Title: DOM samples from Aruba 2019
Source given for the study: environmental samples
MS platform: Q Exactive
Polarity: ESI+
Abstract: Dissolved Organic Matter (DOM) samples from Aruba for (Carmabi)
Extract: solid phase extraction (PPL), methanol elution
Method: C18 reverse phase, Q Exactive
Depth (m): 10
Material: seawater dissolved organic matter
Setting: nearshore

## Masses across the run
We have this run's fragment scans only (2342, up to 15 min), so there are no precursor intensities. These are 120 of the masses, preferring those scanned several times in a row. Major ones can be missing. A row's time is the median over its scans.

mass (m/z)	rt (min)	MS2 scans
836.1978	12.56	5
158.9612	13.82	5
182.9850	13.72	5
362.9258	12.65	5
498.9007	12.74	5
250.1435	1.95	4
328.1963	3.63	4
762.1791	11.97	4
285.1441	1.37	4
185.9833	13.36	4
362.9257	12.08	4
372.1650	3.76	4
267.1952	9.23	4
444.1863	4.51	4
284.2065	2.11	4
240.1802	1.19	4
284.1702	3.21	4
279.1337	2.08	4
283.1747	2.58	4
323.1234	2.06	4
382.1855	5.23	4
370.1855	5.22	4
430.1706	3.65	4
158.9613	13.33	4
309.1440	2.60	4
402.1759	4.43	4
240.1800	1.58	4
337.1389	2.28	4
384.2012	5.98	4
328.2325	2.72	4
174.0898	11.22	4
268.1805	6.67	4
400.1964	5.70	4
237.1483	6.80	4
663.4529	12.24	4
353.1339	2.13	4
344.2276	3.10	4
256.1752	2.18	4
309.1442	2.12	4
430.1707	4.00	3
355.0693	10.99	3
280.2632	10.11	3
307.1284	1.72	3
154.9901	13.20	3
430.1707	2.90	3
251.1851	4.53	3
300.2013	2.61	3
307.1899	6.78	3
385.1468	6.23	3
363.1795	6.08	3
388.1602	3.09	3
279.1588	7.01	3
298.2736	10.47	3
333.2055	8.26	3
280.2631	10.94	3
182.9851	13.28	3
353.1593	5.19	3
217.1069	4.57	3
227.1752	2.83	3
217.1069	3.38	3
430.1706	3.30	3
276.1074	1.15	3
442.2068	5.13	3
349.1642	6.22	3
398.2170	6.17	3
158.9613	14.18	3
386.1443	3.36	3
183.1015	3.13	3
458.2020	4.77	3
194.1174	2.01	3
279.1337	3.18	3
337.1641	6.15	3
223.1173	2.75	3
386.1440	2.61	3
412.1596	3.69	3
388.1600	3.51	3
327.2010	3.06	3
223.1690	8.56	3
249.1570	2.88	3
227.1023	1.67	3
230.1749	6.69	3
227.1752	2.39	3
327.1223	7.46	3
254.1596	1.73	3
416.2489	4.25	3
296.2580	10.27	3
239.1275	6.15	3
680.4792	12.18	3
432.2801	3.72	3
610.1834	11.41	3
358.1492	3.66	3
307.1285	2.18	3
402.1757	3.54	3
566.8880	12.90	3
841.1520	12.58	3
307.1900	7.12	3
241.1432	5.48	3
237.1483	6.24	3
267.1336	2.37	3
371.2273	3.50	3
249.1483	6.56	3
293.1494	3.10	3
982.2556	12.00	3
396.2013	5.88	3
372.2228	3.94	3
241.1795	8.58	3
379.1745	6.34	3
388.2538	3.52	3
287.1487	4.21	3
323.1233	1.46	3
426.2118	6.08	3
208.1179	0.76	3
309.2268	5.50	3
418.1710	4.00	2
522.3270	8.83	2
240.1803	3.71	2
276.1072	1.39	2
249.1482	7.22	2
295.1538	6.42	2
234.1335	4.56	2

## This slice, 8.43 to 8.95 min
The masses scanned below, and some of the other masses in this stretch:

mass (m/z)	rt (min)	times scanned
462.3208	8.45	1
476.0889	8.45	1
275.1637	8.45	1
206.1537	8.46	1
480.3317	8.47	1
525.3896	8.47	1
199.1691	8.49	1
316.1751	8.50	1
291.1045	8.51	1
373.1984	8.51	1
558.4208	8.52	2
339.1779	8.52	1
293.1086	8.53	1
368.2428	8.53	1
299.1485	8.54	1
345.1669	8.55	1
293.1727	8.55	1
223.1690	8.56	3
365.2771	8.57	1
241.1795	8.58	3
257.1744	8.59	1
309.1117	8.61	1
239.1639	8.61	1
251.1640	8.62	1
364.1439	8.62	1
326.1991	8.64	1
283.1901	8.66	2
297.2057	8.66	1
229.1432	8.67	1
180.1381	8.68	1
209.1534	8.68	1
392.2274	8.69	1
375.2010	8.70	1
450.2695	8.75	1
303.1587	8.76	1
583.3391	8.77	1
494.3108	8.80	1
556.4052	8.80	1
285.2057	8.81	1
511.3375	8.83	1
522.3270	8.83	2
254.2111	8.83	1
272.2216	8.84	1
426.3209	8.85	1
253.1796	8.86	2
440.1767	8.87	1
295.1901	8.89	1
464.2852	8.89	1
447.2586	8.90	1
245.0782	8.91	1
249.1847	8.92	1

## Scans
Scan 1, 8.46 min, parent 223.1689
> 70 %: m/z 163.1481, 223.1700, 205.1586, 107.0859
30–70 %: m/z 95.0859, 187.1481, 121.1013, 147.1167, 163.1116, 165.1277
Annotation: Composition C14H23O2+; not identified further.
Assigned peaks:
- 223.1700 C14H23O2+ (precursor)
- 205.1586 C14H21O+ (H2O lost)
- 187.1481 C14H19+ (2 H2O lost)
- 165.1277 C11H17O+ (C3H6O lost)
- 163.1481 C12H19+ (C2H4O2 lost)
- 163.1116 C11H15O+ (C3H8O lost)
- 147.1167 C11H15+ (C3H8O2 lost)
- 121.1013 C9H13+
- 107.0859 C8H11+
- 95.0859 C7H11+

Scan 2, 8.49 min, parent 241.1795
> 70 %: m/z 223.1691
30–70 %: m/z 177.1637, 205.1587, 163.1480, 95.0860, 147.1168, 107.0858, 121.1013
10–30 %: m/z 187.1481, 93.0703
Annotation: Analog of FA 18:2;O; mass difference -56.0626, -C4H8. That gives C14H24O3 ([M+H]+). Likely change: C4H8 fewer (shorter chain). The formula is firmer than the structure.
Assigned peaks:
- 223.1691 C14H23O2+ (H2O lost)
- 205.1587 C14H21O+ (2 H2O lost)
- 187.1481 C14H19+ (3 H2O lost)
- 177.1637 C13H21+ (CH2O2 + H2O lost)
- 163.1480 C12H19+ (C2H6O3 lost)
- 147.1168 C11H15+
- 121.1013 C9H13+
- 107.0858 C8H11+
- 95.0860 C7H11+
- 93.0703 C7H9+

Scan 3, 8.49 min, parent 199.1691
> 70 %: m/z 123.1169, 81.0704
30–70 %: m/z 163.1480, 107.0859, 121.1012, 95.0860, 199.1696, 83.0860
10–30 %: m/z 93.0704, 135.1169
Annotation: Ion C12H23O2+, likely [M+H]+ of C12H22O2; structure open.
Assigned peaks:
- 199.1696 C12H23O2+ (precursor)
- 163.1480 C12H19+ (2 H2O lost)
- 135.1169 C10H15+
- 123.1169 C9H15+ (C3H8O2 lost)
- 121.1012 C9H13+
- 107.0859 C8H11+
- 95.0860 C7H11+
- 93.0704 C7H9+
- 83.0860 C6H11+
- 81.0704 C6H9+

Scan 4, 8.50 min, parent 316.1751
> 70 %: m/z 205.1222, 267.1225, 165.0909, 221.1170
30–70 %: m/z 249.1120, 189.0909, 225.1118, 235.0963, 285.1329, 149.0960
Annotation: Ion C15H26NO6+, likely [M+NH4]+ of C15H22O6; structure open.
Assigned peaks:
- 285.1329 C14H21O6+ (CH5N lost)
- 267.1225 C14H19O5+
- 249.1120 C14H17O4+
- 235.0963 C13H15O4+
- 225.1118 C12H17O4+ (C3H9NO2 lost)
- 221.1170 C13H17O3+
- 205.1222 C13H17O2+
- 189.0909 C12H13O2+
- 165.0909 C10H13O2+
- 149.0960 C10H13O+

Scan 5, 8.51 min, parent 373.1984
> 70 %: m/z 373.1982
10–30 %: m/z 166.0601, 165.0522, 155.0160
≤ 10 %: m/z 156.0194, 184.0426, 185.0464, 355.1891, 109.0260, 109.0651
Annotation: Ion C20H30NaO5+, likely [M+Na]+ of C20H30O5; structure open.
Possible structures for C20H30O5 [M+Na]+ (probability):
- 0.08 CCC=CCC=CCC(O)C=CC(C=O)C(CCCC(=O)O)C(C)=O (in silico)
- 0.04 CC(=CCC(O)C(C)=CCCC(C)CC(=O)O)C1=CC(=O)C(C)(C)O1
- 0.88 none of these
Assigned peaks:
- 373.1982 C20H30NaO5+ (precursor)
- 355.1891 C20H28NaO4+ (H2O lost)
- 165.0522 C7H10NaO3+
- 109.0651 C7H9O+
- 109.0260 C4H6NaO2+

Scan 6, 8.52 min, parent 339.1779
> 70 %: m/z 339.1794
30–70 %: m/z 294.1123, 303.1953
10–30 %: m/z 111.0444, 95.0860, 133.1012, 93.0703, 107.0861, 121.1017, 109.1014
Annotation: Tentative composition C18H27O6+.
Assigned peaks:
- 339.1794 C18H27O6+ (precursor)
- 133.1012 C10H13+
- 121.1017 C9H13+
- 111.0444 C6H7O2+
- 109.1014 C8H13+
- 107.0861 C8H11+
- 95.0860 C7H11+
- 93.0703 C7H9+

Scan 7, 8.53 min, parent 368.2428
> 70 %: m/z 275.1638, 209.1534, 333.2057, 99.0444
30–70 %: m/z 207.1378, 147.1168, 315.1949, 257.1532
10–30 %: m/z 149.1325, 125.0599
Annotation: Appears at about the same time as scan 5, and together they fit one molecule, C20H30O5, as [M+Na]+ there and [M+NH4]+ here. The ion is then C20H34NO5+.
Assigned peaks:
- 333.2057 C20H29O4+ (H2O + NH3 lost)
- 315.1949 C20H27O3+ (2 H2O + NH3 lost)
- 275.1638 C17H23O3+
- 257.1532 C17H21O2+
- 209.1534 C13H21O2+
- 207.1378 C13H19O2+
- 149.1325 C11H17+
- 147.1168 C11H15+
- 125.0599 C7H9O2+
- 99.0444 C5H7O2+

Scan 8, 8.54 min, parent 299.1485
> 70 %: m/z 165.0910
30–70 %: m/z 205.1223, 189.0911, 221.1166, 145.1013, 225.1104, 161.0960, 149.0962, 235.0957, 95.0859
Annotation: Appears at about the same time as scan 4, and the two masses fit one molecule, C15H22O6, as [M+NH4]+ there and [M+H]+ here. The ion is then C15H23O6+.
Assigned peaks:
- 235.0957 C13H15O4+
- 221.1166 C13H17O3+ (C2H6O3 lost)
- 205.1223 C13H17O2+ (C2H6O4 lost)
- 189.0911 C12H13O2+
- 165.0910 C10H13O2+
- 161.0960 C11H13O+
- 149.0962 C10H13O+
- 145.1013 C11H13+
- 95.0859 C7H11+

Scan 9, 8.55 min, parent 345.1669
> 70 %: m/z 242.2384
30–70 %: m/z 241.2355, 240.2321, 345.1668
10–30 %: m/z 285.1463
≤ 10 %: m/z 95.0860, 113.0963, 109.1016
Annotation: Tentative composition C18H26NaO5+. Another ion of the same compound would help confirm this. Some main peaks are unassigned, so the spectrum may be mixed.

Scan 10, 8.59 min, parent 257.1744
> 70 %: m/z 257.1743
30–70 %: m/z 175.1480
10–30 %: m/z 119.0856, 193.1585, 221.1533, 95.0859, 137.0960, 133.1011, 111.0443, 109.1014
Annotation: Ion C14H25O4+, likely [M+H]+ of C14H24O4; structure open. Class: Fatty Acyls.
Assigned peaks:
- 257.1743 C14H25O4+ (precursor)
- 221.1533 C14H21O2+ (2 H2O lost)
- 193.1585 C13H21O+ (CH2O2 + H2O lost)
- 175.1480 C13H19+
- 137.0960 C9H13O+
- 133.1011 C10H13+
- 119.0856 C9H11+
- 111.0443 C6H7O2+
- 109.1014 C8H13+
- 95.0859 C7H11+

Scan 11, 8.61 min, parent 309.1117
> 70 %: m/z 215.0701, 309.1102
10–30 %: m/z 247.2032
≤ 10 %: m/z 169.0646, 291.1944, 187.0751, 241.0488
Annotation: Ranked ion formulas (unconfirmed): C19H17O4+ 0.81. Top candidate: [M+H]+ of C19H16O4. Assuming C19H17O4+: fragments: 241.0488 C14H9O4+, 215.0701 C13H11O3+, 187.0751 C12H11O2+, 169.0646 C12H9O+. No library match.

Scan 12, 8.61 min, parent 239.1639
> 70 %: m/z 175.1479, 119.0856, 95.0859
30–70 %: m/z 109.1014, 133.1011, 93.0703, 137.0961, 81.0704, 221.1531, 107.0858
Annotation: Elutes with scan 10, and the two masses fit one molecule, C14H24O4, as [M+H]+ there and [M+H-H2O]+ here. That would make the ion C14H23O3+.
Assigned peaks:
- 221.1531 C14H21O2+ (H2O lost)
- 175.1479 C13H19+ (CH2O2 + H2O lost)
- 137.0961 C9H13O+
- 133.1011 C10H13+
- 119.0856 C9H11+
- 109.1014 C8H13+
- 107.0858 C8H11+
- 95.0859 C7H11+
- 93.0703 C7H9+
- 81.0704 C6H9+

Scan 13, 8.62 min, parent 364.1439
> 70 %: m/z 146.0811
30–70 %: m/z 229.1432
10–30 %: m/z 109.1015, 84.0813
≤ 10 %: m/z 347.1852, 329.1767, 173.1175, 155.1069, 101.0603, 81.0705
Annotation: Small ions: 173.1175 C9H17O3+, 155.1069 C9H15O2+, 146.0811 C6H12NO3+, 109.1015 C8H13+, 101.0603 C5H9O2+, 84.0813 C5H10N+. Formula: undetermined. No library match.

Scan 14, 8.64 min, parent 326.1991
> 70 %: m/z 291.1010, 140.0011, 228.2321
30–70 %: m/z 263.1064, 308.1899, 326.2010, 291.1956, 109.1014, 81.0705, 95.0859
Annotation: Losses from the precursor: H2O to 308.1899. Small ions: 109.1014 C8H13+, 95.0859 C7H11+, 81.0705 C6H9+. Formula: undetermined. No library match.

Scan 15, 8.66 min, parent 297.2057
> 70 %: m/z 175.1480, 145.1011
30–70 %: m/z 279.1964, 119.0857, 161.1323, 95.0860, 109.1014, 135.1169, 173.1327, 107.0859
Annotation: Composition C17H29O4+; not identified further.
Assigned peaks:
- 279.1964 C17H27O3+ (H2O lost)
- 175.1480 C13H19+
- 161.1323 C12H17+
- 145.1011 C11H13+
- 135.1169 C10H15+
- 119.0857 C9H11+
- 109.1014 C8H13+
- 107.0859 C8H11+
- 95.0860 C7H11+

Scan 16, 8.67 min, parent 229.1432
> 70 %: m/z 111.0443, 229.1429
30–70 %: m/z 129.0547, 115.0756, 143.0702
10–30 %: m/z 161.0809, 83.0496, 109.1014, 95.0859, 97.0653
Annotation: Composition C12H21O4+; not identified further.
Assigned peaks:
- 229.1429 C12H21O4+ (precursor)
- 161.0809 C7H13O4+ (C5H8 lost)
- 143.0702 C7H11O3+ (C5H10O lost)
- 129.0547 C6H9O3+
- 115.0756 C6H11O2+
- 111.0443 C6H7O2+
- 109.1014 C8H13+
- 97.0653 C6H9O+
- 95.0859 C7H11+
- 83.0496 C5H7O+

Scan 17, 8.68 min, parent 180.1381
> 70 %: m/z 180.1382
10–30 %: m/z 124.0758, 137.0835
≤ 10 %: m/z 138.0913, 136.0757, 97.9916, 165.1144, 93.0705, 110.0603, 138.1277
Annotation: Composition C11H18NO+; not identified further.
Assigned peaks:
- 180.1382 C11H18NO+ (precursor)
- 138.0913 C8H12NO+ (C3H6 lost)
- 137.0835 C8H11NO+•
- 136.0757 C8H10NO+ (C3H8 lost)
- 124.0758 C7H10NO+ (C4H8 lost)

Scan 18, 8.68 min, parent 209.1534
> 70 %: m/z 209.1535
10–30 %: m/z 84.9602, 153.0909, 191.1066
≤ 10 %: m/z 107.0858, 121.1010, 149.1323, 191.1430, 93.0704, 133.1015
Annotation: Composition C13H21O2+; not identified further.
Assigned peaks:
- 209.1535 C13H21O2+ (precursor)
- 191.1430 C13H19O+ (H2O lost)
- 153.0909 C9H13O2+ (C4H8 lost)
- 149.1323 C11H17+ (C2H4O2 lost)
- 133.1015 C10H13+ (C3H8O2 lost)
- 121.1010 C9H13+ (C4H8O2 lost)
- 107.0858 C8H11+
- 93.0704 C7H9+

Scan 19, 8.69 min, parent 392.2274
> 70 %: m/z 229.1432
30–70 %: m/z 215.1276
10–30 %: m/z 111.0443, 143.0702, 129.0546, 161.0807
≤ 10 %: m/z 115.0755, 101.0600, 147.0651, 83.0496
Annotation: Ion C18H34NO8+, likely [M+NH4]+ of C18H30O8; structure open.
Possible structures for C18H30O8 [M+NH4]+ (probability):
- 0.15 CC(C)(COC(=O)CCCCCC(=O)O)COC(=O)CCCCC(=O)O (in silico)
- 0.85 none of these
Assigned peaks:
- 229.1432 C12H21O4+
- 215.1276 C11H19O4+
- 161.0807 C7H13O4+
- 147.0651 C6H11O4+
- 143.0702 C7H11O3+
- 129.0546 C6H9O3+
- 115.0755 C6H11O2+
- 111.0443 C6H7O2+
- 101.0600 C5H9O2+
- 83.0496 C5H7O+

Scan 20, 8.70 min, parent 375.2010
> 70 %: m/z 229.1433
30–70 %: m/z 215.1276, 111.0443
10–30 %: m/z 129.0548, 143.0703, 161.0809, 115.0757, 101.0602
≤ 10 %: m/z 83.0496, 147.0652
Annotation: Elutes with scan 19, and the two masses fit one molecule, C18H30O8, as [M+NH4]+ there and [M+H]+ here. The ion is then C18H31O8+.
Assigned peaks:
- 229.1433 C12H21O4+
- 215.1276 C11H19O4+
- 161.0809 C7H13O4+
- 147.0652 C6H11O4+
- 143.0703 C7H11O3+
- 129.0548 C6H9O3+
- 115.0757 C6H11O2+
- 111.0443 C6H7O2+
- 101.0602 C5H9O2+
- 83.0496 C5H7O+

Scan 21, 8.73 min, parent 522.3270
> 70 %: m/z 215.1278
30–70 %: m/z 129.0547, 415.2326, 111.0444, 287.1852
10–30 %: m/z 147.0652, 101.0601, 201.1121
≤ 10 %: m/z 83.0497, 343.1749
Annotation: Ion C25H48NO10+, likely [M+NH4]+ of C25H44O10; structure open.
Assigned peaks:
- 287.1852 C15H27O5+
- 215.1278 C11H19O4+
- 201.1121 C10H17O4+
- 147.0652 C6H11O4+
- 129.0547 C6H9O3+
- 111.0444 C6H7O2+
- 101.0601 C5H9O2+
- 83.0497 C5H7O+

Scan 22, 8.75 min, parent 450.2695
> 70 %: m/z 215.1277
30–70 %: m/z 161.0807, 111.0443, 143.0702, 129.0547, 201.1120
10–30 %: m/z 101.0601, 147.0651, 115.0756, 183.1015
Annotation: Ion C21H40NO9+, likely [M+NH4]+ of C21H36O9; structure open.
Assigned peaks:
- 215.1277 C11H19O4+
- 201.1120 C10H17O4+
- 183.1015 C10H15O3+
- 161.0807 C7H13O4+
- 147.0651 C6H11O4+
- 143.0702 C7H11O3+
- 129.0547 C6H9O3+
- 115.0756 C6H11O2+
- 111.0443 C6H7O2+
- 101.0601 C5H9O2+

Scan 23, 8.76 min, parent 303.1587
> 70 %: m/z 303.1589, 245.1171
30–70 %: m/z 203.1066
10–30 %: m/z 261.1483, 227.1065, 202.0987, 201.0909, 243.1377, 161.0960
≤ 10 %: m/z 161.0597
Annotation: Composition C18H23O4+; not identified further.
Assigned peaks:
- 303.1589 C18H23O4+ (precursor)
- 261.1483 C16H21O3+ (C2H2O lost)
- 245.1171 C15H17O3+ (C3H6O lost)
- 243.1377 C16H19O2+ (C2H4O2 lost)
- 227.1065 C15H15O2+ (C3H8O2 lost)
- 203.1066 C13H15O2+
- 202.0987 C13H14O2+•
- 201.0909 C13H13O2+
- 161.0960 C11H13O+
- 161.0597 C10H9O2+

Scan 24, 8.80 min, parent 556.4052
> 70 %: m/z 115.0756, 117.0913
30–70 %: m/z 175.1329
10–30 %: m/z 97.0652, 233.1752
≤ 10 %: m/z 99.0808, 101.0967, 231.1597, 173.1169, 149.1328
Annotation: Ion C27H58NO10+, likely [M+NH4]+ of C27H54O10; structure open.
Assigned peaks:
- 233.1752 C12H25O4+
- 231.1597 C12H23O4+
- 175.1329 C9H19O3+
- 117.0913 C6H13O2+
- 115.0756 C6H11O2+
- 101.0967 C6H13O+
- 99.0808 C6H11O+
- 97.0652 C6H9O+

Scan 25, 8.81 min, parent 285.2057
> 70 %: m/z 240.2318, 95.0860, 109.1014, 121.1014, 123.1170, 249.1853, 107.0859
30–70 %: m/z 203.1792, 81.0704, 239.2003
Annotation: Composition C16H29O4+; not identified further.
Assigned peaks:
- 249.1853 C16H25O2+ (2 H2O lost)
- 239.2003 C15H27O2+ (CH2O2 lost)
- 203.1792 C15H23+
- 123.1170 C9H15+
- 121.1014 C9H13+
- 109.1014 C8H13+
- 107.0859 C8H11+
- 95.0860 C7H11+
- 81.0704 C6H9+

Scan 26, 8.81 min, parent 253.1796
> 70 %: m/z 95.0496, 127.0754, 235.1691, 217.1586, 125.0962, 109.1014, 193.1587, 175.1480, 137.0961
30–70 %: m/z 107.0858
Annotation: Ion C15H25O3+, likely [M+H]+ of C15H24O3; structure open.
Assigned peaks:
- 235.1691 C15H23O2+ (H2O lost)
- 217.1586 C15H21O+ (2 H2O lost)
- 193.1587 C13H21O+ (C2H4O2 lost)
- 175.1480 C13H19+ (C2H6O3 lost)
- 137.0961 C9H13O+
- 127.0754 C7H11O2+
- 125.0962 C8H13O+
- 109.1014 C8H13+
- 107.0858 C8H11+
- 95.0496 C6H7O+

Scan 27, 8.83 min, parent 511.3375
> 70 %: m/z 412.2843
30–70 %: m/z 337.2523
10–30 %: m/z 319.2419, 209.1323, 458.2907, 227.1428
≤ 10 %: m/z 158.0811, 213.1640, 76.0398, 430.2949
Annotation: Ion C27H47N2O7+, likely [M+NH4]+ of C27H43NO7; structure open. Class: Steroids and steroid derivatives.
Assigned peaks:
- 458.2907 C27H40NO5+ (2 H2O + NH3 lost)
- 430.2949 C26H40NO4+
- 412.2843 C26H38NO3+
- 337.2523 C24H33O+
- 319.2419 C24H31+
- 227.1428 C16H19O+
- 213.1640 C16H21+
- 209.1323 C16H17+
- 158.0811 C7H12NO3+
- 76.0398 C2H6NO2+

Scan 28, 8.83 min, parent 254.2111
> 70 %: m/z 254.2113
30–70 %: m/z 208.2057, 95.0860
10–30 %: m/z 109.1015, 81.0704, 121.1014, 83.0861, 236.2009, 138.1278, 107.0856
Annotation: Composition C15H28NO2+; not identified further.
Assigned peaks:
- 254.2113 C15H28NO2+ (precursor)
- 236.2009 C15H26NO+ (H2O lost)
- 208.2057 C14H26N+ (CH2O2 lost)
- 138.1278 C9H16N+
- 121.1014 C9H13+
- 109.1015 C8H13+
- 107.0856 C8H11+
- 95.0860 C7H11+
- 83.0861 C6H11+
- 81.0704 C6H9+

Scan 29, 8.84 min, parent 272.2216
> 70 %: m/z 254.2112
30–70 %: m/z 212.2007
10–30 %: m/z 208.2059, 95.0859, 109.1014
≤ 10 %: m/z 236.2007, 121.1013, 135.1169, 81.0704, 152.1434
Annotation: Ion C15H30NO3+, likely [M+H]+ of C15H29NO3; structure open.
Possible structures for C15H29NO3 [M+H]+ (probability):
- 0.16 15-amino-15-oxopentadecanoic acid, NC(=O)CCCCCCCCCCCCCC(=O)O (in silico)
- 0.84 none of these
Assigned peaks:
- 254.2112 C15H28NO2+ (H2O lost)
- 236.2007 C15H26NO+ (2 H2O lost)
- 212.2007 C13H26NO+ (C2H4O2 lost)
- 208.2059 C14H26N+ (CH2O2 + H2O lost)
- 152.1434 C10H18N+
- 135.1169 C10H15+
- 121.1013 C9H13+
- 109.1014 C8H13+
- 95.0859 C7H11+
- 81.0704 C6H9+

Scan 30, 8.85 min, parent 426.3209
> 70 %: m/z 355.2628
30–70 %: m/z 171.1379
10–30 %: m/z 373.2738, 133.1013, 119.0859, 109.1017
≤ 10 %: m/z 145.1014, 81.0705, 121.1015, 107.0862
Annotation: Formula C24H40O5, ion [M+NH4]+. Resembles cholic acid (CC(CCC(=O)O)C1CCC2C3C(O)CC4CC(O)CCC4(C)C3CC(O)C12C) but not peak for peak; possibly an isomer. (Lipids and lipid-like molecules / Steroids and steroid derivatives).
Assigned peaks:
- 373.2738 C24H37O3+ (2 H2O + NH3 lost)
- 355.2628 C24H35O2+
- 145.1014 C11H13+
- 133.1013 C10H13+
- 121.1015 C9H13+
- 119.0859 C9H11+
- 109.1017 C8H13+
- 107.0862 C8H11+
- 81.0705 C6H9+

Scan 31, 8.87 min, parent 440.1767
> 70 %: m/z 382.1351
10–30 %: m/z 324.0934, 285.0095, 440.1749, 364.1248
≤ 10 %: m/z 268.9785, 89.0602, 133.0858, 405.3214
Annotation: Small ions: 89.0602 C4H9O2+. Formula: undetermined. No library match.

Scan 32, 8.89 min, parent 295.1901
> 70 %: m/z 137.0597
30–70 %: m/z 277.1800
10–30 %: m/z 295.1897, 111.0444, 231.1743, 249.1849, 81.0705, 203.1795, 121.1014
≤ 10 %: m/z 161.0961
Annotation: Ion C17H27O4+, likely [M+H]+ of C17H26O4; structure open.
Assigned peaks:
- 295.1897 C17H27O4+ (precursor)
- 277.1800 C17H25O3+ (H2O lost)
- 249.1849 C16H25O2+ (CH2O2 lost)
- 231.1743 C16H23O+ (CH2O2 + H2O lost)
- 203.1795 C15H23+ (C2H4O4 lost)
- 161.0961 C11H13O+
- 137.0597 C8H9O2+
- 121.1014 C9H13+
- 111.0444 C6H7O2+
- 81.0705 C6H9+

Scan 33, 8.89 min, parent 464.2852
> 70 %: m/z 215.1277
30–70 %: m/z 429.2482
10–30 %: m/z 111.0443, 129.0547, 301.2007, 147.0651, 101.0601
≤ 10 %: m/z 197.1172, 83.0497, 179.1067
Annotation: Ion C22H42NO9+, likely [M+NH4]+ of C22H38O9; structure open. Class: Carboxylic acids and derivatives.
Assigned peaks:
- 429.2482 C22H37O8+ (H2O + NH3 lost)
- 301.2007 C16H29O5+
- 215.1277 C11H19O4+
- 197.1172 C11H17O3+
- 147.0651 C6H11O4+
- 129.0547 C6H9O3+
- 111.0443 C6H7O2+
- 101.0601 C5H9O2+
- 83.0497 C5H7O+

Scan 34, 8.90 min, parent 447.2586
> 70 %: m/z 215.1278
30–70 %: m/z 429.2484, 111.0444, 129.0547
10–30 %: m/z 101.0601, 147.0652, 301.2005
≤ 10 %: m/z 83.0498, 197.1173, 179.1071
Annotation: Appears at about the same time as scan 33, and together they fit one molecule, C22H38O9, as [M+NH4]+ there and [M+H]+ here. That would make the ion C22H39O9+.
Assigned peaks:
- 429.2484 C22H37O8+ (H2O lost)
- 301.2005 C16H29O5+
- 215.1278 C11H19O4+
- 197.1173 C11H17O3+
- 147.0652 C6H11O4+
- 129.0547 C6H9O3+
- 111.0444 C6H7O2+
- 101.0601 C5H9O2+
- 83.0498 C5H7O+

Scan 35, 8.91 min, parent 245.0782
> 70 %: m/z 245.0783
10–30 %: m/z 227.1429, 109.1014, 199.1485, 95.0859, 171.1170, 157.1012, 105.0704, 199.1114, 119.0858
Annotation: Tentative composition C12H14NaO4+.
Assigned peaks:
- 245.0783 C12H14NaO4+ (precursor)
- 119.0858 C9H11+
- 109.1014 C8H13+
- 105.0704 C8H9+
- 95.0859 C7H11+

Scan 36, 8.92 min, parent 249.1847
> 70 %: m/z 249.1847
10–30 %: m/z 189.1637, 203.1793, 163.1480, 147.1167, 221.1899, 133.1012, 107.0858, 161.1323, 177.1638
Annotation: Composition C16H25O2+; not identified further.
Assigned peaks:
- 249.1847 C16H25O2+ (precursor)
- 221.1899 C15H25O+ (CO lost)
- 203.1793 C15H23+ (CH2O2 lost)
- 189.1637 C14H21+ (C2H4O2 lost)
- 177.1638 C13H21+ (C3H4O2 lost)
- 163.1480 C12H19+ (C4H6O2 lost)
- 161.1323 C12H17+ (C4H8O2 lost)
- 147.1167 C11H15+
- 133.1012 C10H13+
- 107.0858 C8H11+

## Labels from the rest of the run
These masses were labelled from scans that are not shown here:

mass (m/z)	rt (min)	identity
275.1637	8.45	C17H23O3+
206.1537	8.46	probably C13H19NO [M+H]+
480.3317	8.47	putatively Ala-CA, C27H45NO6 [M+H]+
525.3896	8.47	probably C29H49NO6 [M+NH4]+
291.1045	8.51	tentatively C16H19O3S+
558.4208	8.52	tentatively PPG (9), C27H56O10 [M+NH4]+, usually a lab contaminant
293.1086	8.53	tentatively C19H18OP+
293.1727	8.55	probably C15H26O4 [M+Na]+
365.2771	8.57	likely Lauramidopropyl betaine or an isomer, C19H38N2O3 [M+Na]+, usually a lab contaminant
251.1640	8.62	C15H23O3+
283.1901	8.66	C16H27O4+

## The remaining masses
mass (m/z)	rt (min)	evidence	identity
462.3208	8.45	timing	probably [M+H-H2O]+ of the molecule that gives 480.3317 (putatively Ala-CA)
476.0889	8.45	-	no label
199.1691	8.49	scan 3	probably C12H22O2 [M+H]+
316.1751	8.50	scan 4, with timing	probably [M+NH4]+ of the molecule that gives 299.1485 (C15H22O6)
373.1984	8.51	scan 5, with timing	probably [M+Na]+ of the molecule that gives 368.2428 (C20H30O5)
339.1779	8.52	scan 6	tentatively C18H27O6+
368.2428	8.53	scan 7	probably C20H30O5 [M+NH4]+
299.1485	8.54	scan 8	probably C15H22O6 [M+H]+
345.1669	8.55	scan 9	tentatively C18H26NaO5+ (the spectrum may be mixed)
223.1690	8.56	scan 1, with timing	probably [M+H-H2O]+ of the molecule that gives 241.1795 (C14H24O3)
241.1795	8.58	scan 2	probably C14H24O3 [M+H]+
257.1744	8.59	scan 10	probably C14H24O4 [M+H]+
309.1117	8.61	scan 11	no label
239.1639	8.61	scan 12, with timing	probably [M+H-H2O]+ of the molecule that gives 257.1744 (C14H24O4)
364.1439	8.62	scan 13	no label
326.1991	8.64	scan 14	no label
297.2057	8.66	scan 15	C17H29O4+
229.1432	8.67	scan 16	C12H21O4+
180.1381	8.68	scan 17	C11H18NO+
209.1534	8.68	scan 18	C13H21O2+
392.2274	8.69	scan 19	probably C18H30O8 [M+NH4]+
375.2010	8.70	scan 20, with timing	probably [M+H]+ of the molecule that gives 392.2274 (C18H30O8)
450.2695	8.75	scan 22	probably C21H36O9 [M+NH4]+
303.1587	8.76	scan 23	C18H23O4+
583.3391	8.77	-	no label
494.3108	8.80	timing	probably [M+H]+ of the molecule that gives 511.3375 (C27H43NO7)
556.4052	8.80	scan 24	probably C27H54O10 [M+NH4]+
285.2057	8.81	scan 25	C16H29O4+
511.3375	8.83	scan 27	probably C27H43NO7 [M+NH4]+
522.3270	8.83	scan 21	probably C25H44O10 [M+NH4]+
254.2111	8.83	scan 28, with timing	probably [M+H-H2O]+ of the molecule that gives 272.2216 (C15H29NO3)
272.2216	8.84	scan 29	probably C15H29NO3 [M+H]+
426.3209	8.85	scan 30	tentatively cholic acid or an isomer, C24H40O5 [M+NH4]+
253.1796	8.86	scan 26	probably C15H24O3 [M+H]+
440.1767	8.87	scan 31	no label
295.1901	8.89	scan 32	probably C17H26O4 [M+H]+
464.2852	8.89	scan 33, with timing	probably [M+NH4]+ of the molecule that gives 447.2586 (C22H38O9)
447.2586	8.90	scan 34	probably C22H38O9 [M+H]+
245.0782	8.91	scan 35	tentatively C12H14NaO4+
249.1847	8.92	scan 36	C16H25O2+

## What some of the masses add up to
- At 8.47 min, 2 masses probably come from one molecule, putatively Ala-CA (C27H45NO6): 480.3317 [M+H]+ and 462.3208 [M+H-H2O]+.
- At 8.53 min, 2 masses probably come from one molecule, C20H30O5: 368.2428 [M+NH4]+ and 373.1984 [M+Na]+.
- At 8.54 min, 2 masses probably come from one molecule, C15H22O6: 299.1485 [M+H]+ and 316.1751 [M+NH4]+.
- At 8.58 min, 2 masses probably come from one molecule, C14H24O3: 241.1795 [M+H]+ and 223.1690 [M+H-H2O]+.
- At 8.59 min, 2 masses probably come from one molecule, C14H24O4: 257.1744 [M+H]+ and 239.1639 [M+H-H2O]+.
- At 8.69 min, 2 masses probably come from one molecule, C18H30O8: 392.2274 [M+NH4]+ and 375.2010 [M+H]+.
- At 8.83 min, 2 masses probably come from one molecule, C27H43NO7: 511.3375 [M+NH4]+ and 494.3108 [M+H]+.
- At 8.84 min, 2 masses probably come from one molecule, C15H29NO3: 272.2216 [M+H]+ and 254.2111 [M+H-H2O]+.
- At 8.90 min, 2 masses probably come from one molecule, C22H38O9: 447.2586 [M+H]+ and 464.2852 [M+NH4]+.